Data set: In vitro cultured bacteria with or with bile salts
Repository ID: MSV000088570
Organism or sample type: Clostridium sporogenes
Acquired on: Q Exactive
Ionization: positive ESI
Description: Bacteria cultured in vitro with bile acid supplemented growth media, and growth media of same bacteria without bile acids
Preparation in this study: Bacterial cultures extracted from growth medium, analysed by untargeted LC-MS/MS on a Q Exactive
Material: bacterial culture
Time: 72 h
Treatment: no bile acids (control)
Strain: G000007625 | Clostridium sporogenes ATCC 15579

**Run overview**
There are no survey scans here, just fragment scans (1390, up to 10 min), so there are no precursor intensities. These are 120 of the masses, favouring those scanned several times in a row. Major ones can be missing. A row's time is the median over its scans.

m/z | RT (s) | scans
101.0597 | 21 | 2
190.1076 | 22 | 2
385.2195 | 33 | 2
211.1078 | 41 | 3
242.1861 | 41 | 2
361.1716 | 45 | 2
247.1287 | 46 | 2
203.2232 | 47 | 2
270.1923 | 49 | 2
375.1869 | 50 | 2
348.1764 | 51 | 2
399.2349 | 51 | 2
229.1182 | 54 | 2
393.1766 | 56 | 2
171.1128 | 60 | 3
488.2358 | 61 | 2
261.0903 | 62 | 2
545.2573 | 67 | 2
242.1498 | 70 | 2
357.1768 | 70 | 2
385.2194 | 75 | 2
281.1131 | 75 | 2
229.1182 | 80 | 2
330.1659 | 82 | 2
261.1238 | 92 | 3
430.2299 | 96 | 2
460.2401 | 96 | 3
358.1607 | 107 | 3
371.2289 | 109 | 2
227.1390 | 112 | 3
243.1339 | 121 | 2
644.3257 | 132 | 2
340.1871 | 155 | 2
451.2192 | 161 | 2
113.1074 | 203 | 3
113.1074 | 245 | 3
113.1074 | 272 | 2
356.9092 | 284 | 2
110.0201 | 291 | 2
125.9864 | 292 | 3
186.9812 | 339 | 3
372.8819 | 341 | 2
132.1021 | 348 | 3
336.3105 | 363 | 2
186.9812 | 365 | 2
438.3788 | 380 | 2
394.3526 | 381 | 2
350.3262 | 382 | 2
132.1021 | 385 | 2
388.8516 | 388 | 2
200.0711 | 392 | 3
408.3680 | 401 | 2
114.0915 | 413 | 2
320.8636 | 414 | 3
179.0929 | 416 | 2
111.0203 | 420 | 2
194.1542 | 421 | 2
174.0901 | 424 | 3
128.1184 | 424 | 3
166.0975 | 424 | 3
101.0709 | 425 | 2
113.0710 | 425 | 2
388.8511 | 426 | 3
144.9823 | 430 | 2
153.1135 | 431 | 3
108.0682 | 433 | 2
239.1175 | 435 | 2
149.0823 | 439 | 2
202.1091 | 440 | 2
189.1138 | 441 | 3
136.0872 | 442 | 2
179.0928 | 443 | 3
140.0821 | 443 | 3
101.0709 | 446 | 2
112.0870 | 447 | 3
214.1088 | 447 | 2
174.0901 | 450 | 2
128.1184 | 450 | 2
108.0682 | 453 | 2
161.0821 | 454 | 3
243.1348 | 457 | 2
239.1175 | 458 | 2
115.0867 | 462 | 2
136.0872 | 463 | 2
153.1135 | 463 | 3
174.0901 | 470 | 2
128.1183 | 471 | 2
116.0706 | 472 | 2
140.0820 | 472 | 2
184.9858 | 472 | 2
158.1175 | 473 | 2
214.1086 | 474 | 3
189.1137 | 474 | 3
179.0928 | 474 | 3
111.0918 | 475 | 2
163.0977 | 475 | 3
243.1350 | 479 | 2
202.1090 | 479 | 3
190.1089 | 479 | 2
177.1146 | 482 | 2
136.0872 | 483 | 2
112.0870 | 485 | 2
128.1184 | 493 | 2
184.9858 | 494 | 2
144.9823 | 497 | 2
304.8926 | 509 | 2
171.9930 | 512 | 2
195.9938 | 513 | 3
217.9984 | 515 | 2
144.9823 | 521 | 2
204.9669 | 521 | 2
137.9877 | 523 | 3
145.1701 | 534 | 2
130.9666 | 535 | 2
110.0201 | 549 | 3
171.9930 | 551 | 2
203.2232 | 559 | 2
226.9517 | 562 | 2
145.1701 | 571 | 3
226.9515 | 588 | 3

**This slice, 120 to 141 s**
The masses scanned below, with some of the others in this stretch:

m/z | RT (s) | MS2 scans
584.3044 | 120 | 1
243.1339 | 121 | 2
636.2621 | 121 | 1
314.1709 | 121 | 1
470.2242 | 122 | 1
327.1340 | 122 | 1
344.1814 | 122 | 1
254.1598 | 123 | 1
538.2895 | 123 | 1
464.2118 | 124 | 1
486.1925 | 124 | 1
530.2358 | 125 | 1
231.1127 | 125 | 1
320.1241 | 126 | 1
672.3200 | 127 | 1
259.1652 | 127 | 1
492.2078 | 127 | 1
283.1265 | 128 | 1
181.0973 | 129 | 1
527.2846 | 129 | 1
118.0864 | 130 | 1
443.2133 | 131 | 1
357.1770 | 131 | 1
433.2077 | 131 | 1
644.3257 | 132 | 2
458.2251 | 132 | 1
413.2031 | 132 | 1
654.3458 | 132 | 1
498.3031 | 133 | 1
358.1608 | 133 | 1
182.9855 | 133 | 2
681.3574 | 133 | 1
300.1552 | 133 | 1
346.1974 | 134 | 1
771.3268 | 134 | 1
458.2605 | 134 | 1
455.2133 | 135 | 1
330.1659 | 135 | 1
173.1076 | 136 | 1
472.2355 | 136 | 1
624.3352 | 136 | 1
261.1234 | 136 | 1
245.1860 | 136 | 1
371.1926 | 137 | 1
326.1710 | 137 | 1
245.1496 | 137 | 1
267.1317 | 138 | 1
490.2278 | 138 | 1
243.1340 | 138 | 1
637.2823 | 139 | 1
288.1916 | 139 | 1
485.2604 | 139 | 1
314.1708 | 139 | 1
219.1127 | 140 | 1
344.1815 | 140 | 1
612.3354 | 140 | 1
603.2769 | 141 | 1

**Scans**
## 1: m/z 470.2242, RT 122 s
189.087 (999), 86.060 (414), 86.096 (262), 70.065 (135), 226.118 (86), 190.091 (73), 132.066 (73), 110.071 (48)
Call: By mass alone: 132.066 C5H10NO3+, 86.096 C5H12N+, 86.060 C4H8NO+, 70.065 C4H8N+. Often a marker: 86.096 (leucine or isoleucine immonium); isomers are possible.

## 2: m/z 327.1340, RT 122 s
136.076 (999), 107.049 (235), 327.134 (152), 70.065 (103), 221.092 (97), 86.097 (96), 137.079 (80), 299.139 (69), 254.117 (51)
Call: Likely O=C1NC(Cc2ccc(O)cc2)C(=O)NC1Cc1ccc(O)cc1 or a close isomer (C18H18N2O4, [M+H]+). Likely class: Carboxylic acids and derivatives.
Assigned peaks:
  70.065 C4H8N+
  86.097 C5H12N+
  107.049 C7H7O+
  136.076 C8H10NO+
  221.092 C11H13N2O3+
  254.117 C16H16NO2+
  299.139 C17H19N2O3+
  327.134 C18H19N2O4+ precursor

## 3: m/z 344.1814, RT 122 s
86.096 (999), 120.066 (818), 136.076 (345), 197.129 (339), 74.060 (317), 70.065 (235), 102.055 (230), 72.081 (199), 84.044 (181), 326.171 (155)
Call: Ion formula C15H26N3O6+; adduct and structure open.
Assigned peaks:
  70.065 C4H8N+
  72.081 C4H10N+
  74.060 C3H8NO+
  84.044 C4H6NO+
  86.096 C5H12N+
  102.055 C4H8NO2+
  120.066 C4H10NO3+
  136.076 C8H10NO+
  197.129 C10H17N2O2+
  326.171 C15H24N3O5+

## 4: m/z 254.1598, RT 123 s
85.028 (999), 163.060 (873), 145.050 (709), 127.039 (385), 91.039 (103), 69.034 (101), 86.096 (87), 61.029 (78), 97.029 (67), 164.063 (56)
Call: Ion C10H24NO6+, likely [M+NH4]+ of C10H20O6; structure open.
Assigned peaks:
  61.029 C2H5O2+
  69.034 C4H5O+
  85.028 C4H5O2+
  91.039 C3H7O3+
  97.029 C5H5O2+
  127.039 C6H7O3+
Ranked candidates for C10H20O6 [M+NH4]+:
  Butyl-a-glucopyranoside, CCCCOC1OC(CO)C(O)C(O)C1O (29%)
  2-butan-2-yloxy-6-(hydroxymethyl)oxane-3,4,5-triol, CCC(C)OC1OC(CO)C(O)C(O)C1O (9%)
  2-(hydroxymethyl)-6-(2-methylpropoxy)oxane-3,4,5-triol, CC(C)COC1OC(CO)C(O)C(O)C1O (7%)
  n-butyl-beta-d-fructopyranoside, CCCCOC1(CO)OCC(O)C(O)C1O (3%)
  not listed (52%)

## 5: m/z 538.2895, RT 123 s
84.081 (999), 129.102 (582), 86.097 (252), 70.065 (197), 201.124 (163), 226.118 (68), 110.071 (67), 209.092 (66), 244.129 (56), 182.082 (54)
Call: Ion C25H40N5O8+, likely [M+H]+ of C25H39N5O8; structure open. Likely class: Polypeptides.
Assigned peaks:
  70.065 C4H8N+
  84.081 C5H10N+
  86.097 C5H12N+
  110.071 C5H8N3+
  129.102 C6H13N2O+
  182.082 C9H12NO3+
  201.124 C9H17N2O3+
  209.092 C10H13N2O3+
  226.118 C10H16N3O3+
  244.129 C10H18N3O4+
Ranked candidates for C25H39N5O8 [M+H]+:
  CC(C)CC(NC(=O)C(CC(=O)O)NC(=O)C(N)CCCCN)C(=O)NC(Cc1ccc(O)cc1)C(=O)O (in silico) (17%)
  CCC(C)C(NC(=O)C(CC(=O)O)NC(=O)C(N)CCCCN)C(=O)NC(Cc1ccc(O)cc1)C(=O)O (in silico) (4%)
  not listed (79%)

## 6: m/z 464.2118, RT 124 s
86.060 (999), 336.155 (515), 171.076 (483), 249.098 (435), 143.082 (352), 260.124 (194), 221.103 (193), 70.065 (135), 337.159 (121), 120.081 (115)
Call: Best ion formula, uncertain: C21H30N5O7+. This spectrum alone may not be enough to confirm it.
Assigned peaks:
  70.065 C4H8N+
  86.060 C4H8NO+
  120.081 C8H10N+
  143.082 C6H11N2O2+
  171.076 C7H11N2O3+
  221.103 C10H13N4O2+
  260.124 C10H18N3O5+
  336.155 C16H22N3O5+

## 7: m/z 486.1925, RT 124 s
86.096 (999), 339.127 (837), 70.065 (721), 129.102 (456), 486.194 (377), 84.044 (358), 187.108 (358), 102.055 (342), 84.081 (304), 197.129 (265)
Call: By mass alone: 129.102 C6H13N2O+, 102.055 C4H8NO2+, 86.096 C5H12N+, 84.081 C5H10N+, 84.044 C4H6NO+, 70.065 C4H8N+. Often a marker: 86.096 (leucine or isoleucine immonium), 84.081 (lysine or pipecolate immonium), 84.044 (glutamate or glutamine fragment); isomers are possible.

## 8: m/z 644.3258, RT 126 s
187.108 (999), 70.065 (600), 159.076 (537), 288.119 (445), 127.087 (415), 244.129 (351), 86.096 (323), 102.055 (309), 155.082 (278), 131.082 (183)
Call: Ion C27H46N7O11+, likely [M+H]+ of C27H45N7O11; structure open. This scan alone may not settle the call.
Assigned peaks:
  70.065 C4H8N+
  86.096 C5H12N+
  102.055 C4H8NO2+
  127.087 C6H11N2O+
  131.082 C5H11N2O2+
  155.082 C7H11N2O2+
  159.076 C6H11N2O3+
  187.108 C8H15N2O3+
  244.129 C10H18N3O4+
  288.119 C11H18N3O6+

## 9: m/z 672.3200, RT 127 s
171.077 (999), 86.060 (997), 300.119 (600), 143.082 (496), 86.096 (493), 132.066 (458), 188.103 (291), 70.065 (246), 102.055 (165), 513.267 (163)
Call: By mass alone: 171.077 C7H11N2O3+, 143.082 C6H11N2O2+, 132.066 C5H10NO3+, 102.055 C4H8NO2+, 86.096 C5H12N+, 86.060 C4H8NO+, 70.065 C4H8N+. Often a marker: 86.096 (leucine or isoleucine immonium), 70.065 (proline immonium); isomers are possible.

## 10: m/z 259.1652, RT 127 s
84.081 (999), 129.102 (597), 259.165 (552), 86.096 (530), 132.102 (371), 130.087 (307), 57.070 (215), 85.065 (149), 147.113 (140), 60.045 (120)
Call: Ion C12H23N2O4+, likely [M+H]+ of C12H22N2O4; structure open. Likely class: Carboxylic acids and derivatives.
Assigned peaks:
  57.070 C4H9+
  60.045 C2H6NO+
  84.081 C5H10N+
  85.065 C5H9O+
  86.096 C5H12N+
  129.102 C6H13N2O+
  130.087 C6H12NO2+
  132.102 C6H14NO2+
  147.113 C6H15N2O2+
  259.165 C12H23N2O4+ precursor

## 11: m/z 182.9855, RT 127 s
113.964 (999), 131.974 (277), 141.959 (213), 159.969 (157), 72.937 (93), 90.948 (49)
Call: Reads as inorganic or metal-containing ion.

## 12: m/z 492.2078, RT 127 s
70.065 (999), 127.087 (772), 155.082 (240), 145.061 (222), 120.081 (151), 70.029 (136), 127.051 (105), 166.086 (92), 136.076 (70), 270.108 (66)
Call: By mass alone: 155.082 C7H11N2O2+, 145.061 C5H9N2O3+, 136.076 C8H10NO+, 127.087 C6H11N2O+, 127.051 C5H7N2O2+, 120.081 C8H10N+, 70.065 C4H8N+, 70.029 C3H4NO+. Often a marker: 120.081 (phenylalanine immonium), 70.065 (proline immonium); isomers are possible.

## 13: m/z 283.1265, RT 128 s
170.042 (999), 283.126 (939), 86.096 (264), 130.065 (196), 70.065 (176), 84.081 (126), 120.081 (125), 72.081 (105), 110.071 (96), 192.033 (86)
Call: Ion C11H20N2NaO5+, likely [M+Na]+ of C11H20N2O5; structure open. Likely class: Carboxylic acids and derivatives.
Assigned peaks:
  70.065 C4H8N+
  72.081 C4H10N+
  84.081 C5H10N+
  86.096 C5H12N+
  120.081 C8H10N+
  130.065 C9H8N+
  170.042 C5H9NNaO4+
  283.126 C11H20N2NaO5+ precursor
Ranked candidates for C11H20N2O5 [M+Na]+:
  Isoleucylglutamate, CCC(C)C(N)C(=O)NC(CCC(=O)O)C(=O)O (9%)
  Leu-Glu, CC(C)CC(N)C(=O)NC(CCC(=O)O)C(=O)O (5%)
  not listed (86%)

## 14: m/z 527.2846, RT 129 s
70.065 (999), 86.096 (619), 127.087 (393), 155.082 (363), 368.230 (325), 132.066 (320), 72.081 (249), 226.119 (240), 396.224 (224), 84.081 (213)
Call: By mass alone: 155.082 C7H11N2O2+, 132.066 C5H10NO3+, 127.087 C6H11N2O+, 86.096 C5H12N+, 84.081 C5H10N+, 72.081 C4H10N+, 70.065 C4H8N+. Often a marker: 86.096 (leucine or isoleucine immonium), 84.081 (lysine or pipecolate immonium), 70.065 (proline immonium); isomers are possible.

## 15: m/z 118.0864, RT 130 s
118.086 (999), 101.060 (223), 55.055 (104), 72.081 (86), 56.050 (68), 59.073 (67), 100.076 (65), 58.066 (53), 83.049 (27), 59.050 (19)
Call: C5H11NO2, [M+H]+: 5-aminopentanoate or an isomer (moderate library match). C(CN)CCC(=O)O The spectrum does not separate it from 3-Amino-2,2-dimethylpropanoic acid (CC(C)(CN)C(=O)O). (Carboxylic acids and derivatives).
Assigned peaks:
  55.055 C4H7+
  56.050 C3H6N+
  58.066 C3H8N+
  59.050 C3H7O+
  72.081 C4H10N+
  83.049 C5H7O+
  100.076 C5H10NO+
  101.060 C5H9O2+
  118.086 C5H12NO2+ precursor

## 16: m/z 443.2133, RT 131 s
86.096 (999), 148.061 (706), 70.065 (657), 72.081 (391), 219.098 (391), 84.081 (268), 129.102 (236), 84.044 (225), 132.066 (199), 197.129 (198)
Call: By mass alone: 132.066 C5H10NO3+, 129.102 C6H13N2O+, 86.096 C5H12N+, 84.081 C5H10N+, 84.044 C4H6NO+, 72.081 C4H10N+, 70.065 C4H8N+. Often a marker: 86.096 (leucine or isoleucine immonium), 84.081 (lysine or pipecolate immonium), 84.044 (glutamate or glutamine fragment); isomers are possible. Tentative formulas, best first: C19H31N4O8+ 0.28.

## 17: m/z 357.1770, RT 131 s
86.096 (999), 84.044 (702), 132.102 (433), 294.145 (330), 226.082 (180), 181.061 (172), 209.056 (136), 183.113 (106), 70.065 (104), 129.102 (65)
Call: Ion C15H25N4O6+, likely [M+H]+ of C15H24N4O6; structure open.
Assigned peaks:
  70.065 C4H8N+
  84.044 C4H6NO+
  86.096 C5H12N+
  129.102 C6H13N2O+
  132.102 C6H14NO2+
  181.061 C8H9N2O3+
  183.113 C9H15N2O2+
  209.056 C9H9N2O4+
  226.082 C9H12N3O4+
  294.145 C14H20N3O4+

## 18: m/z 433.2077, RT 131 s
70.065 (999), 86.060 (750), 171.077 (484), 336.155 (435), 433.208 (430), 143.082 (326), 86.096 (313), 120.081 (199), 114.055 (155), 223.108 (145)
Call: Ion C21H29N4O6+, likely [M+H]+ of C21H28N4O6; structure open.
Assigned peaks:
  70.065 C4H8N+
  86.060 C4H8NO+
  86.096 C5H12N+
  114.055 C5H8NO2+
  120.081 C8H10N+
  143.082 C6H11N2O2+
  171.077 C7H11N2O3+
  223.108 C11H15N2O3+
  336.155 C16H22N3O5+
  433.208 C21H29N4O6+ precursor
Ranked candidates for C21H28N4O6 [M+H]+:
  O=C(CNC(=O)C1CC(O)CN1C(=O)C1CCCN1)NC(Cc1ccccc1)C(=O)O (in silico) (21%)
  not listed (79%)

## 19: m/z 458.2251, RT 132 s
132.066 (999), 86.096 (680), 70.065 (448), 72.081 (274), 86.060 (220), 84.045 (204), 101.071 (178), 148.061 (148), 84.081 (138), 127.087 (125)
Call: By mass alone: 132.066 C5H10NO3+, 127.087 C6H11N2O+, 101.071 C4H9N2O+, 86.096 C5H12N+, 86.060 C4H8NO+, 84.081 C5H10N+, 84.045 C4H6NO+, 72.081 C4H10N+, 70.065 C4H8N+. Often a marker: 86.096 (leucine or isoleucine immonium), 84.045 (glutamate or glutamine fragment), 70.065 (proline immonium); isomers are possible. Tentative formulas, best first: C19H32N5O8+ 0.23.

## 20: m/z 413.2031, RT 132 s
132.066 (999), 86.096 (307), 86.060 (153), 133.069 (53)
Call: Ion C18H29N4O7+, likely [M+H]+ of C18H28N4O7; structure open.
Assigned peaks:
  86.060 C4H8NO+
  86.096 C5H12N+
  132.066 C5H10NO3+

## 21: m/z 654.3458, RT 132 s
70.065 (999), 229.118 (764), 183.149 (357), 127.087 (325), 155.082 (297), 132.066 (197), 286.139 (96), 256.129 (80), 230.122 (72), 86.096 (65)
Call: Ion C29H48N7O10+, likely [M+H]+ of C29H47N7O10; structure open. Likely class: Polypeptides.
Assigned peaks:
  70.065 C4H8N+
  86.096 C5H12N+
  127.087 C6H11N2O+
  132.066 C5H10NO3+
  155.082 C7H11N2O2+
  183.149 C10H19N2O+
  229.118 C10H17N2O4+
  256.129 C11H18N3O4+
  286.139 C12H20N3O5+

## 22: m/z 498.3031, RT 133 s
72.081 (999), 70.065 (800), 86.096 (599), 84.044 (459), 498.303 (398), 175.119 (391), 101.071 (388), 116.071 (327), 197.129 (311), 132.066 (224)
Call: Ion C22H40N7O6+, likely [M+H]+ of C22H39N7O6; structure open.
Assigned peaks:
  70.065 C4H8N+
  72.081 C4H10N+
  84.044 C4H6NO+
  86.096 C5H12N+
  101.071 C4H9N2O+
  116.071 C5H10NO2+
  132.066 C5H10NO3+
  175.119 C6H15N4O2+
  197.129 C10H17N2O2+
  498.303 C22H40N7O6+ precursor

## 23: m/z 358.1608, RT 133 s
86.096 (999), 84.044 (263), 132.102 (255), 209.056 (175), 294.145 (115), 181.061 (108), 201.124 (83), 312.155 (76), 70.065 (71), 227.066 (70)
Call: Ion C15H24N3O7+, likely [M+H]+ of C15H23N3O7; structure open.
Assigned peaks:
  70.065 C4H8N+
  84.044 C4H6NO+
  86.096 C5H12N+
  132.102 C6H14NO2+
  181.061 C8H9N2O3+
  201.124 C9H17N2O3+
  209.056 C9H9N2O4+
  227.066 C9H11N2O5+
  294.145 C14H20N3O4+
  312.155 C14H22N3O5+
Ranked candidates for C15H23N3O7 [M+H]+:
  CCC(C)C(NC(=O)C(CC(=O)O)NC(=O)C1CCC(=O)N1)C(=O)O (in silico) (14%)
  not listed (86%)

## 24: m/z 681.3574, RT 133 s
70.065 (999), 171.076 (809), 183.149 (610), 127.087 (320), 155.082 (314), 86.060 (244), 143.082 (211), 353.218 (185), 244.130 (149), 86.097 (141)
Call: Ion C30H49N8O10+, likely [M+H]+ of C30H48N8O10; structure open. Likely class: Polypeptides.
Assigned peaks:
  70.065 C4H8N+
  86.060 C4H8NO+
  86.097 C5H12N+
  127.087 C6H11N2O+
  143.082 C6H11N2O2+
  155.082 C7H11N2O2+
  171.076 C7H11N2O3+
  183.149 C10H19N2O+

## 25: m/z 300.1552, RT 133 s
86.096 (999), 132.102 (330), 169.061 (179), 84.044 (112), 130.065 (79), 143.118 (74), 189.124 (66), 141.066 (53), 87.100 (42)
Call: Ion C13H22N3O5+, likely [M+H]+ of C13H21N3O5; structure open.
Assigned peaks:
  84.044 C4H6NO+
  86.096 C5H12N+
  130.065 C9H8N+
  132.102 C6H14NO2+
  141.066 C6H9N2O2+
  143.118 C7H15N2O+
  169.061 C7H9N2O3+
  189.124 C8H17N2O3+
Ranked candidates for C13H21N3O5 [M+H]+:
  CCC(C)C(NC(=O)CNC(=O)C1CCC(=O)N1)C(=O)O (in silico) (13%)
  not listed (87%)

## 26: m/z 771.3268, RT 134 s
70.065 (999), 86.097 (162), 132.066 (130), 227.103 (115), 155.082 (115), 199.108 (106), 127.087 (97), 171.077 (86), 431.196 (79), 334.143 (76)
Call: By mass alone: 171.077 C7H11N2O3+, 155.082 C7H11N2O2+, 132.066 C5H10NO3+, 127.087 C6H11N2O+, 86.097 C5H12N+, 70.065 C4H8N+. Often a marker: 86.097 (leucine or isoleucine immonium), 70.065 (proline immonium); isomers are possible.

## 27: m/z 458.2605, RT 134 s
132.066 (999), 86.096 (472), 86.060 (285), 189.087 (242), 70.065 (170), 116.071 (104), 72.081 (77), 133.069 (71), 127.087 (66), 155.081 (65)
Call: By mass alone: 155.081 C7H11N2O2+, 132.066 C5H10NO3+, 127.087 C6H11N2O+, 116.071 C5H10NO2+, 86.096 C5H12N+, 86.060 C4H8NO+, 72.081 C4H10N+, 70.065 C4H8N+. Often a marker: 86.096 (leucine or isoleucine immonium), 70.065 (proline immonium); isomers are possible. Tentative formulas, best first: C20H36N5O7+ 0.17.

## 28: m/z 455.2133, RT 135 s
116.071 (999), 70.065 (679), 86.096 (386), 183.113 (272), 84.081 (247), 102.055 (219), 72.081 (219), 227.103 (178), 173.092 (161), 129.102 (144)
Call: Ion C20H31N4O8+, likely [M+H]+ of C20H30N4O8; structure open. This scan alone may not settle the call.
Assigned peaks:
  70.065 C4H8N+
  72.081 C4H10N+
  84.081 C5H10N+
  86.096 C5H12N+
  102.055 C4H8NO2+
  116.071 C5H10NO2+
  129.102 C6H13N2O+
  173.092 C7H13N2O3+
  183.113 C9H15N2O2+
  227.103 C10H15N2O4+
Ranked candidates for C20H30N4O8 [M+H]+:
  CC(C)C(NC(=O)C1CCCN1C(=O)C(CCC(=O)O)NC(=O)C1CCC(=O)N1)C(=O)O (in silico) (16%)
  not listed (84%)

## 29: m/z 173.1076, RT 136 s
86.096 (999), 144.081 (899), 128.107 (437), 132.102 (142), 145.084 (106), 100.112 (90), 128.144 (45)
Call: Ion formula C11H13N2+; adduct and structure open.

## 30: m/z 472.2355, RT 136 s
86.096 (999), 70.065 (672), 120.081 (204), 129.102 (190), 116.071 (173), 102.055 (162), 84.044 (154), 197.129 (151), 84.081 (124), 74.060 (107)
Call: By mass alone: 129.102 C6H13N2O+, 120.081 C8H10N+, 116.071 C5H10NO2+, 102.055 C4H8NO2+, 86.096 C5H12N+, 84.081 C5H10N+, 84.044 C4H6NO+, 74.060 C3H8NO+, 70.065 C4H8N+. Often a marker: 120.081 (phenylalanine immonium), 86.096 (leucine or isoleucine immonium), 84.044 (glutamate or glutamine fragment); isomers are possible.

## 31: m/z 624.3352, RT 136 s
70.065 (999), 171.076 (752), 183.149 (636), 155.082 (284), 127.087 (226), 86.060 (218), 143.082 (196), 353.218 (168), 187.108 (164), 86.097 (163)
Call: Ion C28H46N7O9+, likely [M+H]+ of C28H45N7O9; structure open. Likely class: Polypeptides.
Assigned peaks:
  70.065 C4H8N+
  86.060 C4H8NO+
  86.097 C5H12N+
  127.087 C6H11N2O+
  143.082 C6H11N2O2+
  155.082 C7H11N2O2+
  171.076 C7H11N2O3+
  183.149 C10H19N2O+
  187.108 C8H15N2O3+

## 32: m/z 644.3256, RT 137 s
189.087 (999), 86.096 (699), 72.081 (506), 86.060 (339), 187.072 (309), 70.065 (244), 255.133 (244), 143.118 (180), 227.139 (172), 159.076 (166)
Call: Ion C27H46N7O11+, likely [M+H]+ of C27H45N7O11; structure open.
Assigned peaks:
  70.065 C4H8N+
  72.081 C4H10N+
  86.060 C4H8NO+
  86.096 C5H12N+
  143.118 C7H15N2O+
  159.076 C6H11N2O3+
  187.072 C7H11N2O4+
  189.087 C7H13N2O4+
  227.139 C11H19N2O3+
  255.133 C12H19N2O4+

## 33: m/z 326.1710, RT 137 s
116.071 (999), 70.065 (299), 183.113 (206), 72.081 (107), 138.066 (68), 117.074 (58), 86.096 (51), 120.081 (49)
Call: Ion formula C15H24N3O5+; adduct and structure open. Likely class: Carboxylic acids and derivatives.
Assigned peaks:
  70.065 C4H8N+
  72.081 C4H10N+
  86.096 C5H12N+
  116.071 C5H10NO2+
  120.081 C8H10N+
  138.066 C6H8N3O+
  183.113 C9H15N2O2+
Ranked candidates:
  Glu-Val-Pro, CC(C)C(NC(=O)C(N)CCC(=O)O)C(=O)N1CCCC1C(=O)O as [M+H-H2O]+ (10%)
  CC(C)C(NC(=O)C1CCC(=O)N1)C(=O)N1CCCC1C(=O)O as [M+H]+ (in silico) (7%)
  not listed (83%)

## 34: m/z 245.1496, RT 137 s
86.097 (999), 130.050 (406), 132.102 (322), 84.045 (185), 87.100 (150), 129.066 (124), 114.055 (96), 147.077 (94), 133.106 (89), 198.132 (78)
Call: Ion C11H21N2O4+, likely [M+H]+ of C11H20N2O4; structure open. Likely class: Carboxylic acids and derivatives.
Assigned peaks:
  84.045 C4H6NO+
  86.097 C5H12N+
  114.055 C5H8NO2+
  129.066 C5H9N2O2+
  130.050 C5H8NO3+
  132.102 C6H14NO2+
  147.077 C5H11N2O3+
Ranked candidates for C11H20N2O4 [M+H]+:
  isocaproylglutamine, CC(C)CCC(=O)NC(CCC(N)=O)C(=O)O (16%)
  hexanoylglutamine, CCCCCC(=O)NC(CCC(N)=O)C(=O)O (4%)
  not listed (80%)

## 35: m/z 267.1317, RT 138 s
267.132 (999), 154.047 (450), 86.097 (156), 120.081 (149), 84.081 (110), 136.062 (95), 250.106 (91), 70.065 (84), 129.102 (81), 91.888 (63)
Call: Comes out with scan 34, and the two masses fit one molecule, C11H20N2O4, as [M+H]+ there and [M+Na]+ here. So this ion is probably C11H20N2NaO4+.
Assigned peaks:
  70.065 C4H8N+
  84.081 C5H10N+
  86.097 C5H12N+
  120.081 C8H10N+
  129.102 C6H13N2O+
  136.062 C7H8N2O+•
  154.047 C5H9NNaO3+
  250.106 C11H17NNaO4+
  267.132 C11H20N2NaO4+ precursor

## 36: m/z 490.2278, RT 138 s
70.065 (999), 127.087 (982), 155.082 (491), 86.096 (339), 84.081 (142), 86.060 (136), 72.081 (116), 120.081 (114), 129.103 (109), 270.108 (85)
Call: Ion C23H32N5O7+, likely [M+H]+ of C23H31N5O7; structure open. Likely class: Polypeptides.
Assigned peaks:
  70.065 C4H8N+
  72.081 C4H10N+
  84.081 C5H10N+
  86.060 C4H8NO+
  86.096 C5H12N+
  120.081 C8H10N+
  127.087 C6H11N2O+
  129.103 C6H13N2O+
  155.082 C7H11N2O2+
  270.108 C11H16N3O5+
Ranked candidates for C23H31N5O7 [M+H]+:
  NCC(=O)N1CCCC1C(=O)N1CC(O)CC1C(=O)NCC(=O)NC(Cc1ccccc1)C(=O)O (in silico) (21%)
  not listed (79%)

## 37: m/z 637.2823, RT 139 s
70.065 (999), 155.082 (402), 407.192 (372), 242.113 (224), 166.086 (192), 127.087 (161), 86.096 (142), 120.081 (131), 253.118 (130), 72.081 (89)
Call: By mass alone: 155.082 C7H11N2O2+, 127.087 C6H11N2O+, 120.081 C8H10N+, 86.096 C5H12N+, 72.081 C4H10N+, 70.065 C4H8N+. Often a marker: 70.065 (proline immonium); isomers are possible.

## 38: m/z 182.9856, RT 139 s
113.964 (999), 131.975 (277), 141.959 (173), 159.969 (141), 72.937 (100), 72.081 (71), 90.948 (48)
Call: Reads as inorganic or metal-containing ion.

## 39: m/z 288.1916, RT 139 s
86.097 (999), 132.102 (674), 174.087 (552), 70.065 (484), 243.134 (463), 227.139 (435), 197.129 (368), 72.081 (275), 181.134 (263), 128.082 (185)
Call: Best ion formula, uncertain: C13H26N3O4+.
Assigned peaks:
  70.065 C4H8N+
  72.081 C4H10N+
  86.097 C5H12N+
  128.082 C5H10N3O+
  132.102 C6H14NO2+
  174.087 C6H12N3O3+
  181.134 C10H17N2O+
  197.129 C10H17N2O2+
  227.139 C11H19N2O3+
  243.134 C11H19N2O4+
Ranked candidates for C13H25N3O4 [M+H]+:
  Gly-Val-Ile, CCC(C)C(NC(=O)C(NC(=O)CN)C(C)C)C(=O)O (14%)
  Val-Gly-Ile, CCC(C)C(NC(=O)CNC(=O)C(N)C(C)C)C(=O)O (4%)
  not listed (82%)

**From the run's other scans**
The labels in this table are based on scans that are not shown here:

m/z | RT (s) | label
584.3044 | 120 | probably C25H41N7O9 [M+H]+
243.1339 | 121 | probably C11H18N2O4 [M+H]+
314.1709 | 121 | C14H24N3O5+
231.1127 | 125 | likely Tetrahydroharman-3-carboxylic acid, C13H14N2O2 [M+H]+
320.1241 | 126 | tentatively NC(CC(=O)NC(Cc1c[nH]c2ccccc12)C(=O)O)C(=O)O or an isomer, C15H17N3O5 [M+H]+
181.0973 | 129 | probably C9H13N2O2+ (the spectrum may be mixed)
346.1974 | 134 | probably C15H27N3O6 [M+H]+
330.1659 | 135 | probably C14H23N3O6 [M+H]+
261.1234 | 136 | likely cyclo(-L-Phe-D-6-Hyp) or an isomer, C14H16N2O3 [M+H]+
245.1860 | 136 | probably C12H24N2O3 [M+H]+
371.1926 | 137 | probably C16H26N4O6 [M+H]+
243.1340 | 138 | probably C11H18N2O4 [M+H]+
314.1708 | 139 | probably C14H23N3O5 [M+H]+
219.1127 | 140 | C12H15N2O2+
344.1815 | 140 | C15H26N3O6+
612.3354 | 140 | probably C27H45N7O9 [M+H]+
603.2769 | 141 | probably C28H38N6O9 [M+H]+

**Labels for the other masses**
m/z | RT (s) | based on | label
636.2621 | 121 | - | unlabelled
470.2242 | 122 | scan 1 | unlabelled
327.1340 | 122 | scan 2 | likely O=C1NC(Cc2ccc(O)cc2)C(=O)NC1Cc1ccc(O)cc1 or an isomer, C18H18N2O4 [M+H]+
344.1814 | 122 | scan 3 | C15H26N3O6+
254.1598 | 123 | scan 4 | probably C10H20O6 [M+NH4]+
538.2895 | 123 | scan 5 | probably C25H39N5O8 [M+H]+
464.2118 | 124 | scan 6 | tentatively C21H30N5O7+
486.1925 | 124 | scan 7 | unlabelled
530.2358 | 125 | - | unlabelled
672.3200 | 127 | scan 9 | unlabelled
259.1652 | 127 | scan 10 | probably C12H22N2O4 [M+H]+
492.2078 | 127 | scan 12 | unlabelled
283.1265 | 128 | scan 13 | probably C11H20N2O5 [M+Na]+
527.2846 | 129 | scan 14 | unlabelled
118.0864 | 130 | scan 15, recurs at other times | tentatively 5-aminopentanoate or an isomer, C5H11NO2 [M+H]+ (perhaps background, or a peak's tail)
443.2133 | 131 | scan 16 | unlabelled
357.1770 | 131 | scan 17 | probably C15H24N4O6 [M+H]+
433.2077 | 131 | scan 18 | probably C21H28N4O6 [M+H]+
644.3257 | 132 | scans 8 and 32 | probably C27H45N7O11 [M+H]+
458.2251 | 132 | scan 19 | unlabelled
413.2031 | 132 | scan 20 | probably C18H28N4O7 [M+H]+
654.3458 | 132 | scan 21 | probably C29H47N7O10 [M+H]+
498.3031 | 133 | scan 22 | probably C22H39N7O6 [M+H]+
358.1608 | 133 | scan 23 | probably C15H23N3O7 [M+H]+
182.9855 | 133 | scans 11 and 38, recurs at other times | probably an inorganic or metal-containing ion (perhaps background, or a peak's tail)
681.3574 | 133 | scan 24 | probably C30H48N8O10 [M+H]+
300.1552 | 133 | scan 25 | probably C13H21N3O5 [M+H]+
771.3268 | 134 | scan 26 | unlabelled
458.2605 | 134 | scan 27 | unlabelled
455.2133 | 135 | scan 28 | probably C20H30N4O8 [M+H]+
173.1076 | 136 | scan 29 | probably C11H13N2+
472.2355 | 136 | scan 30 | unlabelled
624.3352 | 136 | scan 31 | probably C28H45N7O9 [M+H]+
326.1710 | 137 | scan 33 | C15H24N3O5+
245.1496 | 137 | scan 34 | probably C11H20N2O4 [M+H]+
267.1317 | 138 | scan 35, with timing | probably [M+Na]+ of the molecule that gives 245.1496 (C11H20N2O4)
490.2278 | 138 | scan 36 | probably C23H31N5O7 [M+H]+
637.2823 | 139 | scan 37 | unlabelled
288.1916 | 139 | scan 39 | tentatively C13H26N3O4+
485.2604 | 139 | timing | probably [2M+H]+ of the molecule that gives 243.1340 (C11H18N2O4)

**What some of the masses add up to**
- At 137 s, 2 masses probably come from one molecule, C11H20N2O4: 245.1496 [M+H]+ and 267.1317 [M+Na]+.
- At 138 s, 2 masses probably come from one molecule, C11H18N2O4: 243.1340 [M+H]+ and 485.2604 [2M+H]+.